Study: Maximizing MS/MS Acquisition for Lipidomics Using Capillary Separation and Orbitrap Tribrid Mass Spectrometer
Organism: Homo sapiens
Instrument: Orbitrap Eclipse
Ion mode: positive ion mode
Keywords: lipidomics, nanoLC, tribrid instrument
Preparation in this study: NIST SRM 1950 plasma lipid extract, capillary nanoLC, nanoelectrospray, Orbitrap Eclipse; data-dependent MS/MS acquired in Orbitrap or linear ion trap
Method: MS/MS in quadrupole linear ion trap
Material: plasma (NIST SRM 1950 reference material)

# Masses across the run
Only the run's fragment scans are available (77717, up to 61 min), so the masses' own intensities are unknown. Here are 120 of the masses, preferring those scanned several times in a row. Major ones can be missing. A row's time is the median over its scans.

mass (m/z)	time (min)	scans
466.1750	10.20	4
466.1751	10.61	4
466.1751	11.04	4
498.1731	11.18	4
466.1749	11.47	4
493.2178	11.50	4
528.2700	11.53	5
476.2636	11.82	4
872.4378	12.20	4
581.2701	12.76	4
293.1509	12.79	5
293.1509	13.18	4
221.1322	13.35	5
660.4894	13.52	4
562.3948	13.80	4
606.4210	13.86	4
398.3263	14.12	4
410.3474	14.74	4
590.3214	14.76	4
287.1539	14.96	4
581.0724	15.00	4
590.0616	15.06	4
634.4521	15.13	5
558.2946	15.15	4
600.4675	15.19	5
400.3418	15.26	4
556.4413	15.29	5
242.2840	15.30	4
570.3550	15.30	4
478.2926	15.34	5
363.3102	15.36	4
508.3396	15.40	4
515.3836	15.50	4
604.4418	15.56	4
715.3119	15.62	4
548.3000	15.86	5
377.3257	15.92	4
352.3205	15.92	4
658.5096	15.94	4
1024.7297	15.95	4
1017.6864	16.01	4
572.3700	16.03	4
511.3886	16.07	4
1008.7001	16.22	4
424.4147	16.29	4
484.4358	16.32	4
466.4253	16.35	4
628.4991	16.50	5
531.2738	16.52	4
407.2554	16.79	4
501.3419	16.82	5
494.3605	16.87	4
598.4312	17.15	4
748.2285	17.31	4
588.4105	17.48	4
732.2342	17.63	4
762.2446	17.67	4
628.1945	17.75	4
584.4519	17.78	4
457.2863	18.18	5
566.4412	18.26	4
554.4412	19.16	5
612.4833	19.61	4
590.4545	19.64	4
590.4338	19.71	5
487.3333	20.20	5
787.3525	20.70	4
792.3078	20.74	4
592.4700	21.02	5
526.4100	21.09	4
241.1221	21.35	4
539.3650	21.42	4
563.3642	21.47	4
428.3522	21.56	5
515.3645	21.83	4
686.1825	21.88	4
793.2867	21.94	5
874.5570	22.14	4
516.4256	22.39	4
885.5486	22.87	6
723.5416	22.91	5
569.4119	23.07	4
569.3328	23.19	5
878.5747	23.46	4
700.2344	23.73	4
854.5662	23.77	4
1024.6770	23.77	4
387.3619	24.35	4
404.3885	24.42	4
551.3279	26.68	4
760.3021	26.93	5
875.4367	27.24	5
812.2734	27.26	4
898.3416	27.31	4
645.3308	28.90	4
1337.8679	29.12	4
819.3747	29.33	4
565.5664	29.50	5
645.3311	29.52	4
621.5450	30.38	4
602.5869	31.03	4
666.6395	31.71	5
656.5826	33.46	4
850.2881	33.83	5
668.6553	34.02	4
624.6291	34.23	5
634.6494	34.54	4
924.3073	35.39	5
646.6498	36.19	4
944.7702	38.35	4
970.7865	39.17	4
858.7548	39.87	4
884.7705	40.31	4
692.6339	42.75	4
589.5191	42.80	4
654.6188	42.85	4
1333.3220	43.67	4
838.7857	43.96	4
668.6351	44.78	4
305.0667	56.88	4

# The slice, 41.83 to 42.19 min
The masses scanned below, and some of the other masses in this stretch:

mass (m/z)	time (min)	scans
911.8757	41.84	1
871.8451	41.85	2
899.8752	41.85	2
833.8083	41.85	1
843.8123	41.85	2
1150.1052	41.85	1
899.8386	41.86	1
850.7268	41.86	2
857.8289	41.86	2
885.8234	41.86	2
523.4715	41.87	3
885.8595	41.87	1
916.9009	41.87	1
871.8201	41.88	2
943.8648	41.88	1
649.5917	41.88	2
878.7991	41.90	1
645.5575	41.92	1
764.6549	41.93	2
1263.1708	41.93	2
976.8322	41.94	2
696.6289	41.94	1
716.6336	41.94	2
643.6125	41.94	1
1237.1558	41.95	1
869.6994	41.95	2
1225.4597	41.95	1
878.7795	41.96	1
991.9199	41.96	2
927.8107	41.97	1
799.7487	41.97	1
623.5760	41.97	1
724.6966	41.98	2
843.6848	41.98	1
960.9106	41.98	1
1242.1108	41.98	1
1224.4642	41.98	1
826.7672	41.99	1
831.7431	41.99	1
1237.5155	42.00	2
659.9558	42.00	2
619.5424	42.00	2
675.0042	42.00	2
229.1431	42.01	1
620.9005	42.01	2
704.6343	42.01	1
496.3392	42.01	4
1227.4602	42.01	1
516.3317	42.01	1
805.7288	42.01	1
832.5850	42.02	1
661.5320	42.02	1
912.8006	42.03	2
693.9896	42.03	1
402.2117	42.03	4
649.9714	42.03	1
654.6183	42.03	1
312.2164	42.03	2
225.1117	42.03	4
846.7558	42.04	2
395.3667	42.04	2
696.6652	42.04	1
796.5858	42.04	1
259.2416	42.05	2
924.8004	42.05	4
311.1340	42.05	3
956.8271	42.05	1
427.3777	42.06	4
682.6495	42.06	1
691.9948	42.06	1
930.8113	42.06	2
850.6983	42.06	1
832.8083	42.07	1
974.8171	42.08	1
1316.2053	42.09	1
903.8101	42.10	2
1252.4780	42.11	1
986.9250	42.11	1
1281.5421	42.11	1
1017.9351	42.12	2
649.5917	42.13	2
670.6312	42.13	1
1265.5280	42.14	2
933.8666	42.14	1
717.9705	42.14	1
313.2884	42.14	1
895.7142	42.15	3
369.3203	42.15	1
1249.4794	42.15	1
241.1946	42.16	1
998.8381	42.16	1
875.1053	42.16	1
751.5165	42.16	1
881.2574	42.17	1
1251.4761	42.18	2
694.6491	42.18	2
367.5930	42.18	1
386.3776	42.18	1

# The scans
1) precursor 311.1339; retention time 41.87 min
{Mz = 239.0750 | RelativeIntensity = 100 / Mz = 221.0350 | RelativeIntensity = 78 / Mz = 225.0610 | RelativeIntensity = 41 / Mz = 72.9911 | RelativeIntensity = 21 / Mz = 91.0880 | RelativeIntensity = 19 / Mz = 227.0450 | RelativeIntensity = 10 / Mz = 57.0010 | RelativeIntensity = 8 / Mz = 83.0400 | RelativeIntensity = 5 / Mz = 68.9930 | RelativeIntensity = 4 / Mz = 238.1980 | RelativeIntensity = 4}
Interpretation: Likely siloxane background ion. This scan alone may not settle the call. (p = 0.93)

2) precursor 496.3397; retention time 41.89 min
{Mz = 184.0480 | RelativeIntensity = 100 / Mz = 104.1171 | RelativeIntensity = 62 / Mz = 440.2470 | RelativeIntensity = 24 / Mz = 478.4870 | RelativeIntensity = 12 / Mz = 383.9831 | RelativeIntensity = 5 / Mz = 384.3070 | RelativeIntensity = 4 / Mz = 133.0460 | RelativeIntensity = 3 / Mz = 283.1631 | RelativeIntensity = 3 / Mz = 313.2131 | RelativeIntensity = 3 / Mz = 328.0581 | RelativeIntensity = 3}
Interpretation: Ion formula C24H51NO7P+; adduct and structure open. This scan alone may not settle the call. (p = 0.97)

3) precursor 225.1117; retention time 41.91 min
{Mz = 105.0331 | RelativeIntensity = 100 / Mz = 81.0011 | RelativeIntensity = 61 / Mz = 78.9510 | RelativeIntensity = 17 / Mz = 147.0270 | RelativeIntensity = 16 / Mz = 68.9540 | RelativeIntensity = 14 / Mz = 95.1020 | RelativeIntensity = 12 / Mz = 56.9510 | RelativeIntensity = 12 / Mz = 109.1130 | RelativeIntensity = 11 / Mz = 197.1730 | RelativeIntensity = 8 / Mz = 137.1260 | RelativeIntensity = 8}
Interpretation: Ion formula C12H17O4+; adduct and structure open. This scan alone may not settle the call.

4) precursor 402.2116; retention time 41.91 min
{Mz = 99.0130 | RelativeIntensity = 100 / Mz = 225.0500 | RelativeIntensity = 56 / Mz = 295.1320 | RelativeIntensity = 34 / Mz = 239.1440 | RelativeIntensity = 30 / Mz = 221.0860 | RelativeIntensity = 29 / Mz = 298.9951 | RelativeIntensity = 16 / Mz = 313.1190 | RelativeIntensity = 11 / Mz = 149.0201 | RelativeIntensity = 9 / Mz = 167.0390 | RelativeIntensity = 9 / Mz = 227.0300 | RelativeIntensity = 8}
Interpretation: Likely siloxane background ion. This scan alone may not settle the call. (p = 0.93)

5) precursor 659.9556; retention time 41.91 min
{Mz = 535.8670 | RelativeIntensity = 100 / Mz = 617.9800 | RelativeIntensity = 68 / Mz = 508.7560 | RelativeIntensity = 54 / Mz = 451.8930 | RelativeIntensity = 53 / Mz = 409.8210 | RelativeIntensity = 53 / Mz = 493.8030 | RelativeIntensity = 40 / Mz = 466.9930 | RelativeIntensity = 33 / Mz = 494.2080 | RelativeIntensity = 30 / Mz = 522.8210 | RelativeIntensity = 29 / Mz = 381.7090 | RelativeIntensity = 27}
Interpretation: Likely inorganic or metal-containing ion. (p = 0.65)

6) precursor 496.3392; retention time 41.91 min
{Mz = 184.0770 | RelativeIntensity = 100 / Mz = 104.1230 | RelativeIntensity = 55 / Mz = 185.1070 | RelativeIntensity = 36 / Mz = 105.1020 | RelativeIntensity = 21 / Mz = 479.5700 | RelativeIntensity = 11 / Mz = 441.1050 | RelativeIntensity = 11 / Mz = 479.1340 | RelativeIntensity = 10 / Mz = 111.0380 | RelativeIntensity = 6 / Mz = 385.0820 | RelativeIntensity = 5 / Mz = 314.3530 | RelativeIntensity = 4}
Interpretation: Tentative composition C24H51NO7P+. Some main peaks are unassigned, so the spectrum may be mixed.

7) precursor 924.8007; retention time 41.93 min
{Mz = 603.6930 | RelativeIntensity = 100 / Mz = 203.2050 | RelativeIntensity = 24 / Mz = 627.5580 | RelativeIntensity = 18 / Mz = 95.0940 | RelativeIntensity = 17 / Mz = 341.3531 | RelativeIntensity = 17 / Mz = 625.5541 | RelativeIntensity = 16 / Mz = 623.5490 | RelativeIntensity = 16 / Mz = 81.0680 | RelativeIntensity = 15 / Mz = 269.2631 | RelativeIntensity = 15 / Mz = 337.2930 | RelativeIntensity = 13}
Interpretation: Tentative composition C59H106NO6+.

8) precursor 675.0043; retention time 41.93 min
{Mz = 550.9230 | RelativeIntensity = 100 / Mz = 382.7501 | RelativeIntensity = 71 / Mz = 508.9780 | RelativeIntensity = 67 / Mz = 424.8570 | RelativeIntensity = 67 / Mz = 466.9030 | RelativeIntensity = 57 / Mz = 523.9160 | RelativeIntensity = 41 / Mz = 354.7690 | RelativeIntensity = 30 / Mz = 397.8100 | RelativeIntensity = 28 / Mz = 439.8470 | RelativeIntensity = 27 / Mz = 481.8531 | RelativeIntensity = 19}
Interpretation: Likely inorganic or metal-containing ion. (p = 0.65)

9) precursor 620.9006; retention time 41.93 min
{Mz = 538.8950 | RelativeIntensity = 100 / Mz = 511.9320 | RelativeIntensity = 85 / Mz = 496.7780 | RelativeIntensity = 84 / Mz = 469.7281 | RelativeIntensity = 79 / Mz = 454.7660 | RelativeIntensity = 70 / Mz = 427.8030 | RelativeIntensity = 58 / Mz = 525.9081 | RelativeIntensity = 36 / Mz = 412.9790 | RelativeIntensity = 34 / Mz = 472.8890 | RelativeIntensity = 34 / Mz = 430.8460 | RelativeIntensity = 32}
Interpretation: Likely inorganic or metal-containing ion. (p = 0.65)

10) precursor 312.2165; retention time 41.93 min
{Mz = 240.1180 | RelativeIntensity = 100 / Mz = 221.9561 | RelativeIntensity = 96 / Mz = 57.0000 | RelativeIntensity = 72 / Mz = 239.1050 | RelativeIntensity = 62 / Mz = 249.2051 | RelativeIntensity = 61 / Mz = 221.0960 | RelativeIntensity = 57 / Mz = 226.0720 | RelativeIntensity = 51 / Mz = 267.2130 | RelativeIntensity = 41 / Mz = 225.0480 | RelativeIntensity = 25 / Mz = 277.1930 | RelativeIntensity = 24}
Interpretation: Tentative composition C17H30NO4+. This scan alone may not settle the call. Some main peaks are unassigned, so the spectrum may be mixed.

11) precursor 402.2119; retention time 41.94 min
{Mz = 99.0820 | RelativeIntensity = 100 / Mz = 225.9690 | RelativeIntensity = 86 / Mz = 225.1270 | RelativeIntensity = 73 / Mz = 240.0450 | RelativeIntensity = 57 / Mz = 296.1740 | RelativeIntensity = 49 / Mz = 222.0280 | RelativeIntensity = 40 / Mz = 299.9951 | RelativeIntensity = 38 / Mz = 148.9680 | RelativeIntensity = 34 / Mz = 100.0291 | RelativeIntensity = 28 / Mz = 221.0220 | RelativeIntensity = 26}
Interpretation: Tentative composition C19H32NO8+. Some main peaks are unassigned, so the spectrum may be mixed.

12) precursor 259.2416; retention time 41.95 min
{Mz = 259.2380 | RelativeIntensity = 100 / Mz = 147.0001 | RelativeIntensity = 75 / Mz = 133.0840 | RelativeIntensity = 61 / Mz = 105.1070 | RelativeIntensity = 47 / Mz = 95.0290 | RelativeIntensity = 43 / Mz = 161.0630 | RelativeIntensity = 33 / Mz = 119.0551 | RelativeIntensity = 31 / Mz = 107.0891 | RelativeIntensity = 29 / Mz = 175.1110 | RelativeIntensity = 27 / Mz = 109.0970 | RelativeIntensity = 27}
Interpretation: Unassigned.

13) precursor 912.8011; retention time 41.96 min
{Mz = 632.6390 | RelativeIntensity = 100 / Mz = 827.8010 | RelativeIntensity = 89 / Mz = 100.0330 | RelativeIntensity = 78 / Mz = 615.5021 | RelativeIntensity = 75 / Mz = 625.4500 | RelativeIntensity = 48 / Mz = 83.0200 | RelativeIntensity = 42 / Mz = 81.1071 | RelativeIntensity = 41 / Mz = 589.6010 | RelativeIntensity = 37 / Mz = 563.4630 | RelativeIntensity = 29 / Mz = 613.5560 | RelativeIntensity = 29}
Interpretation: Tentative composition C58H106NO6+.

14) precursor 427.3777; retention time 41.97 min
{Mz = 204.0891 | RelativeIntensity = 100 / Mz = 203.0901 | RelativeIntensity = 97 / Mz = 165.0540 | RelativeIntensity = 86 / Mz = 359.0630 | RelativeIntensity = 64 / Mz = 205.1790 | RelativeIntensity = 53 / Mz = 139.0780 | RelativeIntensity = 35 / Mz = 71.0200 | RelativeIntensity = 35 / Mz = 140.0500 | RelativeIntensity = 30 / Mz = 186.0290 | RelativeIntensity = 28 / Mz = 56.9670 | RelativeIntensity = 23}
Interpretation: Ion formula C26H51O4+; adduct and structure open. This scan alone may not settle the call. Some main peaks are unassigned, so the spectrum may be mixed.

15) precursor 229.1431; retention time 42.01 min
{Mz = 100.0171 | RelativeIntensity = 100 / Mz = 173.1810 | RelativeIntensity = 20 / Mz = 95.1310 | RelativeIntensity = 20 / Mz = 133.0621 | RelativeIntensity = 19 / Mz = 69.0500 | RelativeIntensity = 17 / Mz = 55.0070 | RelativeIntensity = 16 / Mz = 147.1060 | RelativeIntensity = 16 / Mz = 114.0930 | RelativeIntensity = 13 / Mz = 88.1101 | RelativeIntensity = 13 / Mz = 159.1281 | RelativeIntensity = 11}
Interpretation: Unknown.

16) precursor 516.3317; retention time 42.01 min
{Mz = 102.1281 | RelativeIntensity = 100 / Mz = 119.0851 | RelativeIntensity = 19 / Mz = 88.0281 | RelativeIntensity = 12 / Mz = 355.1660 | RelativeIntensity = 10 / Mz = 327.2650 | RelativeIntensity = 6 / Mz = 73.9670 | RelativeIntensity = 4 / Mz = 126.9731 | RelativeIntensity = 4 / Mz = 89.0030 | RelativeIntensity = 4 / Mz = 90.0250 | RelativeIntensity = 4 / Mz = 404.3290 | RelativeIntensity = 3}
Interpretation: No confident match or formula.

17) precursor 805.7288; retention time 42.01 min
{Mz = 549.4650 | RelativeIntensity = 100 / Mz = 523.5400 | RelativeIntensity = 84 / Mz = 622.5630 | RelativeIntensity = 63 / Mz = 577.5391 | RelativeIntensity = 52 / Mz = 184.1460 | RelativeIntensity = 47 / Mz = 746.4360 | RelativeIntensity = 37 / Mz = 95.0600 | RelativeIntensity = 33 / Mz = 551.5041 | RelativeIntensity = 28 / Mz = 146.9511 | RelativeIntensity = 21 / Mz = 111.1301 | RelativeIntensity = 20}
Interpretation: Tentative composition C51H97O6+. Some main peaks are unassigned, so the spectrum may be mixed.

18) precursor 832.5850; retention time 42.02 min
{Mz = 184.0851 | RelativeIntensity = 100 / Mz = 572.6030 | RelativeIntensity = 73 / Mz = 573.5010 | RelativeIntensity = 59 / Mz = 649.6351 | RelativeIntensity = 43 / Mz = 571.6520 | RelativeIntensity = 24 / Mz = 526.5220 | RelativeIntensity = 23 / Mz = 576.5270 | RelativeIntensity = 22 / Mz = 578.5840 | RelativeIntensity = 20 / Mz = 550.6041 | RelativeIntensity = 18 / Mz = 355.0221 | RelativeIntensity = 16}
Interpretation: Likely the lipid PC 40:7 (C48H82NO8P, [M+H]+). This scan alone may not settle the call. (p = 0.80).
Fragment ions:
  578.5840 = C38H76NO2+

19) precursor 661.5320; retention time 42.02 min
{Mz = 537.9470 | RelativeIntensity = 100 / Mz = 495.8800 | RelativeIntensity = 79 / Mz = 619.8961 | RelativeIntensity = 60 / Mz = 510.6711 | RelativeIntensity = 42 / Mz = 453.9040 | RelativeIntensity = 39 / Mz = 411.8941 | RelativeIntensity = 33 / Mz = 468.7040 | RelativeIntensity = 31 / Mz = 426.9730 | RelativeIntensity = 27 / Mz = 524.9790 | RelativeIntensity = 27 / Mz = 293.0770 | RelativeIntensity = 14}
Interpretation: Likely inorganic or metal-containing ion. (p = 0.65)

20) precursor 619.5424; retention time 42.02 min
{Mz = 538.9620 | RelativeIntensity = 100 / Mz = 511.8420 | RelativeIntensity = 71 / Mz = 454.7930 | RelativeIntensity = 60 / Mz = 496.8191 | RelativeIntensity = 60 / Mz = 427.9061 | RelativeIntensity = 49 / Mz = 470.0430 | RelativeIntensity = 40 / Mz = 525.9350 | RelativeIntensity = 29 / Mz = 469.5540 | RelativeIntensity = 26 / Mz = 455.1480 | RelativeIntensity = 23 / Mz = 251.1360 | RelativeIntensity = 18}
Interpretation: Tentative composition C41H72NaO2+. This ion alone may not settle the call. Some main peaks are unassigned, so the spectrum may be mixed.

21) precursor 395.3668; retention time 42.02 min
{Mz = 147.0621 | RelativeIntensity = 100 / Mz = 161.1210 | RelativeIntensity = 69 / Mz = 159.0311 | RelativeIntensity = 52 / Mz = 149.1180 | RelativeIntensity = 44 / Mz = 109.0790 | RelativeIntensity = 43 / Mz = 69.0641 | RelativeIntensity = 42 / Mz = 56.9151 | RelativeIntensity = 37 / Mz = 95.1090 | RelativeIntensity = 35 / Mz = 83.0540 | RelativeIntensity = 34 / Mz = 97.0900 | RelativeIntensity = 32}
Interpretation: No annotation.

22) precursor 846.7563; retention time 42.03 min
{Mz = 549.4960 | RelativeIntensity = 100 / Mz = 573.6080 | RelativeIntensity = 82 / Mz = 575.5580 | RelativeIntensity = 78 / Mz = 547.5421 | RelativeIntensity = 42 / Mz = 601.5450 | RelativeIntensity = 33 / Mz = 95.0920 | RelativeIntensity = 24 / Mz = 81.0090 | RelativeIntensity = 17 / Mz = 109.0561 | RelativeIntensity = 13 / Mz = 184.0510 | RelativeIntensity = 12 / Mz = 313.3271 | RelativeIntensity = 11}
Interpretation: Ion formula C53H100NO6+; adduct and structure open. This scan alone may not settle the call.

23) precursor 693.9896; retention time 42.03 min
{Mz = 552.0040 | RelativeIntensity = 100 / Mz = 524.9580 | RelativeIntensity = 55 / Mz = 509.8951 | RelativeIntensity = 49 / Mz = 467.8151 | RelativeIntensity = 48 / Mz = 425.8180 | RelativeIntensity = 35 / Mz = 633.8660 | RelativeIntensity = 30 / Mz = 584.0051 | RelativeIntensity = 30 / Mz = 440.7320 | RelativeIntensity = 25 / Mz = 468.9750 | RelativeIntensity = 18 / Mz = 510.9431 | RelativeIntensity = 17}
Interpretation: Likely inorganic or metal-containing ion. (p = 0.65)

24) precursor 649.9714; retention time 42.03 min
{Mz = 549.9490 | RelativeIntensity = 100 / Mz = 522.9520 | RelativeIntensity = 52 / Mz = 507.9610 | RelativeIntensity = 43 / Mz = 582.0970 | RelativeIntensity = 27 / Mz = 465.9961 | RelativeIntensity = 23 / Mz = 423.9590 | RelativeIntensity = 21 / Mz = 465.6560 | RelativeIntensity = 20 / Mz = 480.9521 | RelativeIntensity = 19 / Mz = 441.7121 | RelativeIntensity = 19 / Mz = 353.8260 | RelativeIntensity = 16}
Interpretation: Likely inorganic or metal-containing ion. (p = 0.65)

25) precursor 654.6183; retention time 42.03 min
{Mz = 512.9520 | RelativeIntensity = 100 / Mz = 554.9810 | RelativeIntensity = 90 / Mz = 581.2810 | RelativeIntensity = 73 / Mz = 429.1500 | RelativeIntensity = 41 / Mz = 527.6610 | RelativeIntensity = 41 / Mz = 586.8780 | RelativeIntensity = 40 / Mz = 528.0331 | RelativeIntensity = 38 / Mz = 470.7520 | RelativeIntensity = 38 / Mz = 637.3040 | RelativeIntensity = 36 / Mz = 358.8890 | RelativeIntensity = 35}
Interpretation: No confident match or formula.

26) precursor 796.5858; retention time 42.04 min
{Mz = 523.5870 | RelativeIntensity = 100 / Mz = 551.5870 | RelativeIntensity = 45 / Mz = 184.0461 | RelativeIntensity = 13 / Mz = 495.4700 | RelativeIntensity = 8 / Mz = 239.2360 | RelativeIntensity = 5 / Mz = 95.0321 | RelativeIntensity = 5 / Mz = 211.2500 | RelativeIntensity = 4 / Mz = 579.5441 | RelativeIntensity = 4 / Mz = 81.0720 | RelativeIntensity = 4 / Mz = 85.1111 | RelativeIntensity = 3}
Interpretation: Ion formula C45H83NO8P+; adduct and structure open. This scan alone may not settle the call.

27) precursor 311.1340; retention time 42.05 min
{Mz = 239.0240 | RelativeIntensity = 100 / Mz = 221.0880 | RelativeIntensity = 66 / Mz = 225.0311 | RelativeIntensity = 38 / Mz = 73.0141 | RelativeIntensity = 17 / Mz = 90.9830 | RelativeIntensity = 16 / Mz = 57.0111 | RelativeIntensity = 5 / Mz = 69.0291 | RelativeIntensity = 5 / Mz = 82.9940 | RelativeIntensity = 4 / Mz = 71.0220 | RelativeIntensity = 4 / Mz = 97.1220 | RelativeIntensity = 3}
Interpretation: Likely siloxane background ion. This scan alone may not settle the call. (p = 0.93)

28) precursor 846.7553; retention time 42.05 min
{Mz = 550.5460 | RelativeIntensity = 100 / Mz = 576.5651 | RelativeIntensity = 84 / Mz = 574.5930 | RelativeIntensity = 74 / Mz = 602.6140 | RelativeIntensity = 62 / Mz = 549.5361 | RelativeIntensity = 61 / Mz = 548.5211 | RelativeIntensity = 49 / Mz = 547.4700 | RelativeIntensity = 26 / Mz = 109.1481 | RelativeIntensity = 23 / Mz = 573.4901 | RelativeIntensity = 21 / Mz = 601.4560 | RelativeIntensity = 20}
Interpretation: Tentative composition C53H100NO6+.

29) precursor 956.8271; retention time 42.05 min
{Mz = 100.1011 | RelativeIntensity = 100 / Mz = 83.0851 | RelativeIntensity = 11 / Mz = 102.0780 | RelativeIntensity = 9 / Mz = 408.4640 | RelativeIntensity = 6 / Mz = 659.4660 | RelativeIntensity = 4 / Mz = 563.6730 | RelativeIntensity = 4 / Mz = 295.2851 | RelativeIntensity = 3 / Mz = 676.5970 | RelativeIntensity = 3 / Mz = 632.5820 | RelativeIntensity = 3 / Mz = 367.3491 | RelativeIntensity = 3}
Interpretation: Tentative composition C60H110NO7+. Some main peaks are unassigned, so the spectrum may be mixed.

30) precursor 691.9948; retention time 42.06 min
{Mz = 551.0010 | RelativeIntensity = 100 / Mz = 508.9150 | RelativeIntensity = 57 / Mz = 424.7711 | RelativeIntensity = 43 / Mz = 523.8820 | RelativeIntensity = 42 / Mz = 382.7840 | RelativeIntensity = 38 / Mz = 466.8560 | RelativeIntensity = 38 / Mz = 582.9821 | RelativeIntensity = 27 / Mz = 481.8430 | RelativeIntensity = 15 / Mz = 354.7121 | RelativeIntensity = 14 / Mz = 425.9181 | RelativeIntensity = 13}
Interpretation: Likely inorganic or metal-containing ion. (p = 0.65)

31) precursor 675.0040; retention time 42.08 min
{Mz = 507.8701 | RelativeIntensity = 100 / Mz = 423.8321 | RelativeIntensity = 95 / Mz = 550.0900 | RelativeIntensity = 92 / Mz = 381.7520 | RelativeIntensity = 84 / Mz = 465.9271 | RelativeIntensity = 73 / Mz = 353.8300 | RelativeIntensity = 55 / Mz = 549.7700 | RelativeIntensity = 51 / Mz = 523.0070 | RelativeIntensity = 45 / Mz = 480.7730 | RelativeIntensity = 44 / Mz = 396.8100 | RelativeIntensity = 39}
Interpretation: Likely inorganic or metal-containing ion. (p = 0.65)

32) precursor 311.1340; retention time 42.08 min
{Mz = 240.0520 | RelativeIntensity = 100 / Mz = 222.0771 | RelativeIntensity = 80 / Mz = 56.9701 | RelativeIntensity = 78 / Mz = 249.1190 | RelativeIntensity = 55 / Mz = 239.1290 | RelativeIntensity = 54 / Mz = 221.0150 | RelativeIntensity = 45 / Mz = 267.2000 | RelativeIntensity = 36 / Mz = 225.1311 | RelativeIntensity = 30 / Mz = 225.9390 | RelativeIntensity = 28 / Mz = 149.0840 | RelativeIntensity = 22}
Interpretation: Likely siloxane background ion. This scan alone may not settle the call. (p = 0.93)

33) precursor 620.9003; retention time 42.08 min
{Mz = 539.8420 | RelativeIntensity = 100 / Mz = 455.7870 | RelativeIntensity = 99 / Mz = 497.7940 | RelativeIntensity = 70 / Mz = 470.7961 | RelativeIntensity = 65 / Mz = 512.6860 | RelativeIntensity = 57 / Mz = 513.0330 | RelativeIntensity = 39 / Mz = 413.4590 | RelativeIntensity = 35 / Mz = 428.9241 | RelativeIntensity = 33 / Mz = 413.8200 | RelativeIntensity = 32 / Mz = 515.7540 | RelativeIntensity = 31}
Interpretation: Likely inorganic or metal-containing ion. (p = 0.65)

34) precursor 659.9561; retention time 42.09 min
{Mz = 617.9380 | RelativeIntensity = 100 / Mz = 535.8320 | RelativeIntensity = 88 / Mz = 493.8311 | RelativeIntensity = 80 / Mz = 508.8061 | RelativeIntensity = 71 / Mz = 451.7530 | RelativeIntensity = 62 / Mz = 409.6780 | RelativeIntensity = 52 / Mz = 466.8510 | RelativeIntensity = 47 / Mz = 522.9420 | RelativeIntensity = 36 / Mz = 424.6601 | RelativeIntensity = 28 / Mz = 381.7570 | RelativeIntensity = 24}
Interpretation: Likely inorganic or metal-containing ion. (p = 0.65)

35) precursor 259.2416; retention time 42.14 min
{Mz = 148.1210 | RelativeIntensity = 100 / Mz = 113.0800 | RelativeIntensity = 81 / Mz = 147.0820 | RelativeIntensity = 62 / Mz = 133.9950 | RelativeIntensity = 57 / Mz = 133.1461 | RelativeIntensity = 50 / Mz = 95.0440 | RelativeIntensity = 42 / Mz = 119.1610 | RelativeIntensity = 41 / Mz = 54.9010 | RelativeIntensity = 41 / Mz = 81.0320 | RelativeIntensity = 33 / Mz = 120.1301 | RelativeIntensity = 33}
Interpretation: Tentative composition C19H31+. This scan alone may not settle the call. Some main peaks are unassigned, so the spectrum may be mixed.

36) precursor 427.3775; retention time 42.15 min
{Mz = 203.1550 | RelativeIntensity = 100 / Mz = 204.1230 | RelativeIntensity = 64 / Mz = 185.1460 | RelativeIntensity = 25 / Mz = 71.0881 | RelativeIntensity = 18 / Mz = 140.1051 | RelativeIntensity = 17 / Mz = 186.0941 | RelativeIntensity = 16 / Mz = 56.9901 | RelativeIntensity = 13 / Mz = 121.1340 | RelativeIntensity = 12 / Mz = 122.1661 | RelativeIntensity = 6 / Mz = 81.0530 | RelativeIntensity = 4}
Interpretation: Ion formula C26H51O4+; adduct and structure open. This scan alone may not settle the call. Some main peaks are unassigned, so the spectrum may be mixed.

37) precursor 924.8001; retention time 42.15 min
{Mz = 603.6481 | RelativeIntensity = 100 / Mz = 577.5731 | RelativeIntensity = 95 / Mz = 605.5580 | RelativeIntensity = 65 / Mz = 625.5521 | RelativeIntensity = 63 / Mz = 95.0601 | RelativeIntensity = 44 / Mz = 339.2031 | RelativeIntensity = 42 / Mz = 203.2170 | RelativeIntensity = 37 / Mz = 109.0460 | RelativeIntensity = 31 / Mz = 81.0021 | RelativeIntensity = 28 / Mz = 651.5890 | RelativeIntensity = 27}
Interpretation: Tentative composition C59H106NO6+.

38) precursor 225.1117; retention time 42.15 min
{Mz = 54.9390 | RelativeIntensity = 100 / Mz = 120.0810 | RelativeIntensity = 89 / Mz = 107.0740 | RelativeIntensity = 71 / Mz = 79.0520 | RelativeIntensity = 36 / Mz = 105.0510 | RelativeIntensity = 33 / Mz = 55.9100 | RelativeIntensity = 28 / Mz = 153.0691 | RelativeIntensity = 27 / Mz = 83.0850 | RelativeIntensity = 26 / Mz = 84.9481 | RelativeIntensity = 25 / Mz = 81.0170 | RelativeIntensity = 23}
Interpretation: Unknown.

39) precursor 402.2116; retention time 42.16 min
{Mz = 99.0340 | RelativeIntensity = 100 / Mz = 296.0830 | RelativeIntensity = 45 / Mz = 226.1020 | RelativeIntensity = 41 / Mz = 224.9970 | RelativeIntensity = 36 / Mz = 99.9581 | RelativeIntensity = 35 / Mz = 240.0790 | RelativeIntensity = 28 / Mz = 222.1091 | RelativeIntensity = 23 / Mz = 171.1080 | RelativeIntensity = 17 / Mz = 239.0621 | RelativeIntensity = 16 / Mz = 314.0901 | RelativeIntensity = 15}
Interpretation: Likely siloxane background ion. This scan alone may not settle the call. (p = 0.93)

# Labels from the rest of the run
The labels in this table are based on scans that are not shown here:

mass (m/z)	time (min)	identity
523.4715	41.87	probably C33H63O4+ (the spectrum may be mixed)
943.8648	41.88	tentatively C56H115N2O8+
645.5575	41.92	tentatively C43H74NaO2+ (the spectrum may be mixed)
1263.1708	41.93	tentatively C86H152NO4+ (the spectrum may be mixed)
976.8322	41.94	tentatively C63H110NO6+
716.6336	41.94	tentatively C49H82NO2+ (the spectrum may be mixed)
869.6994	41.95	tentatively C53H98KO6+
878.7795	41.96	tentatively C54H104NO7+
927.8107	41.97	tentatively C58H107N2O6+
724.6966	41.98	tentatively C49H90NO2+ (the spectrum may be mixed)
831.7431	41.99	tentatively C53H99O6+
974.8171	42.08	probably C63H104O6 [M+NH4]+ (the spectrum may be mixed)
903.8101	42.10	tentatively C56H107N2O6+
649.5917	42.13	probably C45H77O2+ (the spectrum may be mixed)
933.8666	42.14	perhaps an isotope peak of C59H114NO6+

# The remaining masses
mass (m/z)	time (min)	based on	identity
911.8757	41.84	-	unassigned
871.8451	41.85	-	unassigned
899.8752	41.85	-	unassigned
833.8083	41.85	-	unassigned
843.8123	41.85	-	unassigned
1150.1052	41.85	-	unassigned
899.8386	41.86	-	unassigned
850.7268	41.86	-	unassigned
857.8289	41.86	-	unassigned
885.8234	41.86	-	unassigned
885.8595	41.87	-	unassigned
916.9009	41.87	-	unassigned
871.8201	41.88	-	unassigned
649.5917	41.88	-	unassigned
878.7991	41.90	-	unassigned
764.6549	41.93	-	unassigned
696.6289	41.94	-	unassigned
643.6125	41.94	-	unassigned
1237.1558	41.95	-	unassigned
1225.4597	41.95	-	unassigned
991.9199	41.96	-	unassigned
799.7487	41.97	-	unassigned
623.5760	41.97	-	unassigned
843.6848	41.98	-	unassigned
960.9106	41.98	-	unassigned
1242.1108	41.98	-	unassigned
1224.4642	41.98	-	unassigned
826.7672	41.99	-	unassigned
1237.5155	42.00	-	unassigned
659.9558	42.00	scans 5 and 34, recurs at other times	probably an inorganic or metal-containing ion (perhaps background, or a peak's tail)
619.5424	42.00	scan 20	tentatively C41H72NaO2+ (the spectrum may be mixed)
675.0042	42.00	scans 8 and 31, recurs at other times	probably an inorganic or metal-containing ion (perhaps background, or a peak's tail)
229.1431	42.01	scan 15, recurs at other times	unassigned (perhaps background, or a peak's tail)
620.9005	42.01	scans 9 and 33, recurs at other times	probably an inorganic or metal-containing ion (perhaps background, or a peak's tail)
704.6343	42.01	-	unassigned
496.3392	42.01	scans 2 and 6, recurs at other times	probably C24H51NO7P+ (perhaps background, or a peak's tail)
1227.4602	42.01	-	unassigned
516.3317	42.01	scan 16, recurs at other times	unassigned (perhaps background, or a peak's tail)
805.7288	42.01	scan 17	tentatively C51H97O6+ (the spectrum may be mixed)
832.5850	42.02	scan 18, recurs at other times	likely PC 40:7, C48H82NO8P [M+H]+ (perhaps background, or a peak's tail)
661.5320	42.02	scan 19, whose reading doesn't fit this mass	unassigned
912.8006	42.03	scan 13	tentatively C58H106NO6+
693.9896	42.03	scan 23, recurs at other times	probably an inorganic or metal-containing ion (perhaps background, or a peak's tail)
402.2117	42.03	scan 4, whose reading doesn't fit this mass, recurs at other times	unassigned (perhaps background, or a peak's tail)
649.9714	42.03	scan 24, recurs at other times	probably an inorganic or metal-containing ion (perhaps background, or a peak's tail)
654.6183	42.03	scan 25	unassigned
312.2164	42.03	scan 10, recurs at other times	tentatively C17H30NO4+ (the spectrum may be mixed) (perhaps background, or a peak's tail)
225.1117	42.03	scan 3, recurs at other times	probably C12H17O4+ (perhaps background, or a peak's tail)
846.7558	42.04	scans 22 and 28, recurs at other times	probably C53H100NO6+ (perhaps background, or a peak's tail)
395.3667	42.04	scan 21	unassigned
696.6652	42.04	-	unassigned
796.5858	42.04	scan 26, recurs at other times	probably C45H83NO8P+ (perhaps background, or a peak's tail)
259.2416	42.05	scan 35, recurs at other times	tentatively C19H31+ (the spectrum may be mixed) (perhaps background, or a peak's tail)
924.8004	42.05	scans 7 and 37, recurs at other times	tentatively C59H106NO6+ (perhaps background, or a peak's tail)
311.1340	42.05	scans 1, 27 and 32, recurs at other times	probably a siloxane background ion (perhaps background, or a peak's tail)
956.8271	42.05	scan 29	tentatively C60H110NO7+ (the spectrum may be mixed)
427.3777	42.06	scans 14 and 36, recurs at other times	probably C26H51O4+ (the spectrum may be mixed) (perhaps background, or a peak's tail)
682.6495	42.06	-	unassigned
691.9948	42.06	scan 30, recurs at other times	probably an inorganic or metal-containing ion (perhaps background, or a peak's tail)
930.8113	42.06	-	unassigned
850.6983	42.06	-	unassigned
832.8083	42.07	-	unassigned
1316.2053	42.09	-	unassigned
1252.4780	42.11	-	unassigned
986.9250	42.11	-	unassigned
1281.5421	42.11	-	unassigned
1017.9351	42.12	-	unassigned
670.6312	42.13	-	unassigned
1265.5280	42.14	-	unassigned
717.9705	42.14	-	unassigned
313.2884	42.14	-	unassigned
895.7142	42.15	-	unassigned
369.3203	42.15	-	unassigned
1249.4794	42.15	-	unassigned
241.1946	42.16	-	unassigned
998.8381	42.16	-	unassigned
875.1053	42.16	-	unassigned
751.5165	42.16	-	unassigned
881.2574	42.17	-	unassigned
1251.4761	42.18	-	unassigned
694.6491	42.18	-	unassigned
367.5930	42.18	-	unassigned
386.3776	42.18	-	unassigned